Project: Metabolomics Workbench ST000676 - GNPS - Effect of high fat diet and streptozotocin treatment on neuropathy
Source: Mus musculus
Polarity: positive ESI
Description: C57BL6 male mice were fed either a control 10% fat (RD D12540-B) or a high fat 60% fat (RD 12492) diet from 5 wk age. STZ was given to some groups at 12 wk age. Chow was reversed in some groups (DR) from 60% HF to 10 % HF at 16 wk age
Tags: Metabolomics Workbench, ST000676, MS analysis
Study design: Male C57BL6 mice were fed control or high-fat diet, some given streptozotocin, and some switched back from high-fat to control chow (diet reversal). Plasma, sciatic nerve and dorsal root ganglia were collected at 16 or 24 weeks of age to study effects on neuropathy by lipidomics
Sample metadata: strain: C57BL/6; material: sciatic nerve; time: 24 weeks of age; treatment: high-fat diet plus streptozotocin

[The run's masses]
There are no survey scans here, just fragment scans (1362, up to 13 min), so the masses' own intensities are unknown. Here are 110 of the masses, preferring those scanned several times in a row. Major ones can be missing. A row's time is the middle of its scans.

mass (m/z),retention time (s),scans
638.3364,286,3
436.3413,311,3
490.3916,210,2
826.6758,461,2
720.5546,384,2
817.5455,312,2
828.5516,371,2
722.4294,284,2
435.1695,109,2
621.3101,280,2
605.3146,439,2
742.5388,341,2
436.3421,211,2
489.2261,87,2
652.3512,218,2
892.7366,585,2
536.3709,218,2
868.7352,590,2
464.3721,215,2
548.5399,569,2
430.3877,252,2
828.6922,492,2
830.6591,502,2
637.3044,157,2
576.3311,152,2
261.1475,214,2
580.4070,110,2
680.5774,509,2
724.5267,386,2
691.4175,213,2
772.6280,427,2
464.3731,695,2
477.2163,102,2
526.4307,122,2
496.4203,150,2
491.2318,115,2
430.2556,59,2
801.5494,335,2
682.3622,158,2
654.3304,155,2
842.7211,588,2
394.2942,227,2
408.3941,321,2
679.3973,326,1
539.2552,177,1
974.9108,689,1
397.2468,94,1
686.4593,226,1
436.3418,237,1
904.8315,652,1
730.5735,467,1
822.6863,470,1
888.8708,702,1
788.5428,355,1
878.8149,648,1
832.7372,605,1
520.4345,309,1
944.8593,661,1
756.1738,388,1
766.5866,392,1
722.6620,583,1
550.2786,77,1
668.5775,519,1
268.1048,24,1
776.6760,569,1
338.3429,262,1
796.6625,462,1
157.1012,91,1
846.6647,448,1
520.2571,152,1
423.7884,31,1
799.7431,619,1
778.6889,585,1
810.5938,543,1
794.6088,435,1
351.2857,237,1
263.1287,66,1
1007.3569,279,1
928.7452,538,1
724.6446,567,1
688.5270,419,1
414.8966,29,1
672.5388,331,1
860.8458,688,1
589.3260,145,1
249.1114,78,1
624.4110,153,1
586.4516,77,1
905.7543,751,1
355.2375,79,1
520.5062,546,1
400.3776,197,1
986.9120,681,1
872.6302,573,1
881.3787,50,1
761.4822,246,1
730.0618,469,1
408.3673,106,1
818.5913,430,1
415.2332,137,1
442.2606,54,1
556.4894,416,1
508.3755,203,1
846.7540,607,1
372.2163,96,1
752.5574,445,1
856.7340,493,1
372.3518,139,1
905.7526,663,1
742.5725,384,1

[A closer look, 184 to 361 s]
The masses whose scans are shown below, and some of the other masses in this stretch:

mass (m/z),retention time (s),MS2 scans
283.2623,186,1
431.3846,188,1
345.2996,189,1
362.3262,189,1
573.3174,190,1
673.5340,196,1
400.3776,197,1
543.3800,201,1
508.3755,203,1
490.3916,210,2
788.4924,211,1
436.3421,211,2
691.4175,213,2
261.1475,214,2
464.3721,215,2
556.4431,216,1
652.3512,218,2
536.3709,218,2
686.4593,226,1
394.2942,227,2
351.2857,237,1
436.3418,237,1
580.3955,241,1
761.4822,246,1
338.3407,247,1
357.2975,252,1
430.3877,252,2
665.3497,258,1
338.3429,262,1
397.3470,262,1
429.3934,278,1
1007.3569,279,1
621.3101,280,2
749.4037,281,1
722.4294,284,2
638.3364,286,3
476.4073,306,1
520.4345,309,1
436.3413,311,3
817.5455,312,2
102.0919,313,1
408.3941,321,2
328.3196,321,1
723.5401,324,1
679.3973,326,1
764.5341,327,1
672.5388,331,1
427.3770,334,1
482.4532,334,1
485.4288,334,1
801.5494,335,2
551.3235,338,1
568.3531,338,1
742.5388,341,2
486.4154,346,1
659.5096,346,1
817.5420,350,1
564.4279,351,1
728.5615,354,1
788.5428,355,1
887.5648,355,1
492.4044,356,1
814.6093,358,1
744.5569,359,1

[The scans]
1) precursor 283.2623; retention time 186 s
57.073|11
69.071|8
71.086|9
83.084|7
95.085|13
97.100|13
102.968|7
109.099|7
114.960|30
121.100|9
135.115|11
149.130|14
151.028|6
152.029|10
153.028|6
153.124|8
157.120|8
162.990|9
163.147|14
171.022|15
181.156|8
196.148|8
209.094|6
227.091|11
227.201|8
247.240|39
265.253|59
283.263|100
Tentatively the lipid FA 18:1 (C18H34O2, [M+H]+).

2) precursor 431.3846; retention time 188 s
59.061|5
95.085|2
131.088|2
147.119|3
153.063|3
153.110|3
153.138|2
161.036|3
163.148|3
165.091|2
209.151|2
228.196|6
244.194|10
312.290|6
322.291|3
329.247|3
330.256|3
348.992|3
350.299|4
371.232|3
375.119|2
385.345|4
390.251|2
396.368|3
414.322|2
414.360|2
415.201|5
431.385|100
Low-mass fragments fit 165.091 C10H13O2+, 163.148 C12H19+, 153.138 C9H17N2+, 95.085 C7H11+.

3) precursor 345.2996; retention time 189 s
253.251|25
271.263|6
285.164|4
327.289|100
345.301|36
Tentatively the lipid MG 17:0 (C20H40O4, [M+H]+). Confidence 0.62.
Fragment ions: 345.301 = precursor; 327.289 = C20H39O3+; 271.263 = C17H35O2+; 253.251 = C17H33O+

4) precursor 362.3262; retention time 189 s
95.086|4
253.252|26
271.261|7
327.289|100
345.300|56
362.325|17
Elutes with scan 3, and the two masses fit one molecule, C20H40O4, as [M+H]+ there and [M+NH4]+ here. Likely the lipid MG 17:0 (C20H40O4, [M+NH4]+). Confidence 0.83.
Fragment ions: 362.325 = precursor; 345.300 = C20H41O4+; 327.289 = C20H39O3+; 253.252 = C17H33O+

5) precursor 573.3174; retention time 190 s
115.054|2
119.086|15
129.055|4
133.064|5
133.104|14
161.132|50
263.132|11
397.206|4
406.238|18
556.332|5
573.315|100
Low-mass fragments fit 161.132 C12H17+, 129.055 C6H9O3+, 119.086 C9H11+.

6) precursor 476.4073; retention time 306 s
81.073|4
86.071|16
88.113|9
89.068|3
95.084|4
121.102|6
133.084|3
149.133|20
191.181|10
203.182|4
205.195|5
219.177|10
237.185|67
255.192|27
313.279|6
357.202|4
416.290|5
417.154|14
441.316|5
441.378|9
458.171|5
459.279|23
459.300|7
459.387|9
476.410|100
Ion formula probably C30H54NO3+.

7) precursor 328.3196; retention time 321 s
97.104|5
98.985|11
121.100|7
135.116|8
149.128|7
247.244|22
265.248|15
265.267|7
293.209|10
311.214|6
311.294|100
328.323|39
Candidate ion formulas, none certain: C20H42NO2+ 0.62. The first would be C20H41NO2 as [M+H]+. If C20H42NO2+: assigned ions: 311.294 C20H39O2+, 135.116 C10H15+.

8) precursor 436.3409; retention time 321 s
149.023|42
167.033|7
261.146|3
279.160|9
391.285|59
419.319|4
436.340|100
Ion C26H46NO4+, likely [M+NH4]+ of C26H42O4; structure open. Confidence 0.94. Class: Benzene and substituted derivatives.
Fragment ions: 436.340 = precursor; 391.285 = C24H39O4+; 279.160 = C16H23O4+; 167.033 = C8H7O4+; 149.023 = C8H5O3+

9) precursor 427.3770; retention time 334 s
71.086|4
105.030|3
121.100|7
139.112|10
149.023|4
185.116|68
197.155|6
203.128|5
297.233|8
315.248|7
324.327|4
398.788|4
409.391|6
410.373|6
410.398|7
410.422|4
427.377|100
Ion C26H51O4+, likely [M+H]+ of C26H50O4; structure open. A better scan would help confirm this. Confidence 0.87.
Fragment ions: 427.377 = precursor; 203.128 = C10H19O4+; 185.116 = C10H17O3+; 121.100 = C9H13+; 71.086 = C5H11+

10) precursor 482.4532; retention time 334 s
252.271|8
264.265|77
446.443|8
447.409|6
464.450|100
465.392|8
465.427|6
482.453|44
Ion formula probably C30H60NO3+. A better scan would help confirm this.

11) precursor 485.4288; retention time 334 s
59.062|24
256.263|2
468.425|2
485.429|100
Ion formula probably C28H57N2O4+. This ion alone may not settle the call.

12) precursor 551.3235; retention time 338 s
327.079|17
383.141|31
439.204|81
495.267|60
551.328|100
[M+H]+ of C34H47O4P; best candidate, uncertain: bis(2,4-ditert-butylphenyl) phenyl phosphate, CC(C)(C)c1ccc(OP(=O)(Oc2ccccc2)Oc2ccc(C(C)(C)C)cc2C(C)(C)C)c(C(C)(C)C)c1. Confidence 0.55. Class: Organic phosphoric acids and derivatives.
Ranked candidates for C34H47O4P [M+H]+: bis(2,4-ditert-butylphenyl) phenyl phosphate, CC(C)(C)c1ccc(OP(=O)(Oc2ccccc2)Oc2ccc(C(C)(C)C)cc2C(C)(C)C)c(C(C)(C)C)c1 (55%); none of these (45%)
Fragment ions: 551.328 = precursor; 495.267 = C30H40O4P+; 439.204 = C26H32O4P+; 383.141 = C22H24O4P+; 327.079 = C18H16O4P+

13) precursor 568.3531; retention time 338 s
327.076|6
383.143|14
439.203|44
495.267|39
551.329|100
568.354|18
Ion C34H51NO4P+, likely [M+NH4]+ of C34H47O4P; structure open. Confidence 0.90.
Ranked candidates for C34H47O4P [M+NH4]+: bis(2,4-ditert-butylphenyl) phenyl phosphate, CC(C)(C)c1ccc(OP(=O)(Oc2ccccc2)Oc2ccc(C(C)(C)C)cc2C(C)(C)C)c(C(C)(C)C)c1 (22%); CC(C)(C)c1ccc(OP(=O)(Oc2ccc(C(C)(C)C)cc2)Oc2ccc(C(C)(C)C)cc2C(C)(C)C)cc1 (in silico) (12%); none of these (66%)
Fragment ions: 568.354 = precursor; 551.329 = C34H48O4P+; 495.267 = C30H40O4P+; 439.203 = C26H32O4P+; 327.076 = C18H16O4P+

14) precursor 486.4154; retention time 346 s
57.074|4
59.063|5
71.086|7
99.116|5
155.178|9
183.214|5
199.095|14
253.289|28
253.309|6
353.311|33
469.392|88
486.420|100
Low-mass fragments fit 155.178 C11H23+, 99.116 C7H15+.

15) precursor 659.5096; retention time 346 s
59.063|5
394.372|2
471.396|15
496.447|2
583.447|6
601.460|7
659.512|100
Candidate ion formulas, none certain: C36H72N2O6P+ 0.27.

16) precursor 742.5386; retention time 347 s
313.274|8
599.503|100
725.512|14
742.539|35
Tentatively CCCCCC=CCC=CCC=CCC=CCCCC(=O)OC(COC(=O)CCCCCCCCCCCCCCC)COP(=O)(O)OCC or a related isomer (C41H73O8P, [M+NH4]+). Confidence 0.52. Class: Glycerophospholipids.
Fragment ions: 742.539 = precursor; 725.512 = C41H74O8P+; 599.503 = C39H67O4+; 313.274 = C19H37O3+

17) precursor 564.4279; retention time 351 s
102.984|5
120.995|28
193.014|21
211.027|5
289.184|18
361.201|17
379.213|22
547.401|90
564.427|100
Tentatively Propanoic acid, 3,3'-sulfonylbis-, didodecyl ester, CCCCCCCCCCCCOC(=O)CCS(=O)(=O)CCC(=O)OCCCCCCCCCCCC or a related isomer (C30H58O6S, [M+NH4]+). Confidence 0.61.
Fragment ions: 564.427 = precursor; 547.401 = C30H59O6S+; 379.213 = C18H35O6S+; 289.184 = C15H29O3S+; 211.027 = C6H11O6S+; 120.995 = C3H5O3S+; 102.984 = C3H3O2S+

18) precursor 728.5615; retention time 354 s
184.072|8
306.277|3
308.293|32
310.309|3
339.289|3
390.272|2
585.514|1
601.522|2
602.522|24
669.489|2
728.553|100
Ion formula probably C41H79NO7P+. Confidence 0.72. Class: Glycerophospholipids. A better scan would help confirm this.
Fragment ions: 728.553 = precursor; 602.522 = C39H70O4+•; 339.289 = C21H39O3+; 310.309 = C20H40NO+; 308.293 = C20H38NO+; 306.277 = C20H36NO+; 184.072 = C5H15NO4P+

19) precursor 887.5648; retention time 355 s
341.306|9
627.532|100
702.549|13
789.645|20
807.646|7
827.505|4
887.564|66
Tentatively the lipid PI 38:4 (C47H83O13P, [M+H]+). Confidence 0.61.
Fragment ions: 887.564 = precursor; 827.505 = C44H76O12P+; 627.532 = C41H71O4+; 341.306 = C21H41O3+

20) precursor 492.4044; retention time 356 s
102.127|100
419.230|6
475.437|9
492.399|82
Low-mass fragments fit 102.127 C6H16N+. Candidate ion formulas, none certain: C30H54NO4+ 0.12.

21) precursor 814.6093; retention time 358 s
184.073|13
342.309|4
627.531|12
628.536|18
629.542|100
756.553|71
Ion formula probably C47H86NNaO6P+. This ion alone may not settle the call. Confidence 0.60.
Fragment ions: 628.536 = C35H76NNaO4P+

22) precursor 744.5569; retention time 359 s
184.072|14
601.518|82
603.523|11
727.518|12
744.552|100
Ion formula probably C41H79NO8P+. Confidence 0.77. Class: Glycerophospholipids.
Fragment ions: 744.552 = precursor; 601.518 = C39H69O4+; 184.072 = C5H15NO4P+

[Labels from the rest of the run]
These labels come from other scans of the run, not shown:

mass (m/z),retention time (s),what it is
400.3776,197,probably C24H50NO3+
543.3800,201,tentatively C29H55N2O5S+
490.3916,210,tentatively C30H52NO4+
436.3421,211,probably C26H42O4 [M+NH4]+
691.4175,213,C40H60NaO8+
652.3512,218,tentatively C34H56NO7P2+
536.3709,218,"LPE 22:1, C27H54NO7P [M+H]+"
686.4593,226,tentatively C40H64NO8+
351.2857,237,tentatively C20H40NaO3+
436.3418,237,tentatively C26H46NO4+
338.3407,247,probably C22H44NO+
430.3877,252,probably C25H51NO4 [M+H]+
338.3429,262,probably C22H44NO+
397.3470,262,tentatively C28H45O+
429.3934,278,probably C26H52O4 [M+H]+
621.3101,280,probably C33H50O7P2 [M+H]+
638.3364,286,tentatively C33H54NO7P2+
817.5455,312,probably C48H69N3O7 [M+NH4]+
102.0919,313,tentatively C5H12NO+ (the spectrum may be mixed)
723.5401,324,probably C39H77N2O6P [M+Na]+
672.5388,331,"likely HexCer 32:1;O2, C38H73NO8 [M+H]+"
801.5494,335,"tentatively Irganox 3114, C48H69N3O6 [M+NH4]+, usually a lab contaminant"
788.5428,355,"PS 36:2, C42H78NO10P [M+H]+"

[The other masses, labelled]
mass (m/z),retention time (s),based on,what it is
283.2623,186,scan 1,"tentatively FA 18:1, C18H34O2 [M+H]+"
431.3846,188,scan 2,unassigned
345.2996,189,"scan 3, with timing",probably [M+H]+ of the molecule that gives 362.3262 (likely MG 17:0)
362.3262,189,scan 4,"likely MG 17:0, C20H40O4 [M+NH4]+"
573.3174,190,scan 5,unassigned
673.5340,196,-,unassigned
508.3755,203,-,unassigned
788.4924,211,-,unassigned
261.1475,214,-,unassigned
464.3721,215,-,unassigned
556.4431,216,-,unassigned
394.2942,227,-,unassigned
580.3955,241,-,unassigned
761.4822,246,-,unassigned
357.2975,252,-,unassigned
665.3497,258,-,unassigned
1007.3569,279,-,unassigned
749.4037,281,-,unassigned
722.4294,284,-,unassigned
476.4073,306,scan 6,tentatively C30H54NO3+
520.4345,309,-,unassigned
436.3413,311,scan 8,probably C26H42O4 [M+NH4]+
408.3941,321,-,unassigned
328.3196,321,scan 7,unassigned
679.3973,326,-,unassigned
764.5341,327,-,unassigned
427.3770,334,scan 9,probably C26H50O4 [M+H]+
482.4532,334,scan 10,tentatively C30H60NO3+
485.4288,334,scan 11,tentatively C28H57N2O4+
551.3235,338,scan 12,"tentatively bis(2,4-ditert-butylphenyl) phenyl phosphate, C34H47O4P [M+H]+, usually a lab contaminant"
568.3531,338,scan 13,probably C34H47O4P [M+NH4]+
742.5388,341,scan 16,"tentatively CCCCCC=CCC=CCC=CCC=CCCCC(=O)OC(COC(=O)CCCCCCCCCCCCCCC)COP(=O)(O)OCC or an isomer, C41H73O8P [M+NH4]+"
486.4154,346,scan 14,unassigned
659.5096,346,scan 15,unassigned
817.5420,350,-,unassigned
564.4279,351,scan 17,"tentatively Propanoic acid, 3,3'-sulfonylbis-, didodecyl ester or an isomer, C30H58O6S [M+NH4]+, usually a lab contaminant"
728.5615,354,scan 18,tentatively C41H79NO7P+
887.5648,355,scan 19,"tentatively PI 38:4, C47H83O13P [M+H]+"
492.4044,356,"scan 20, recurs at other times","unassigned (perhaps background, or a peak's tail)"
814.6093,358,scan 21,tentatively C47H86NNaO6P+
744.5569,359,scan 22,tentatively C41H79NO8P+

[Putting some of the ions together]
- At 189 s, 2 masses probably come from one molecule, likely MG 17:0 (C20H40O4): 362.3262 [M+NH4]+ and 345.2996 [M+H]+.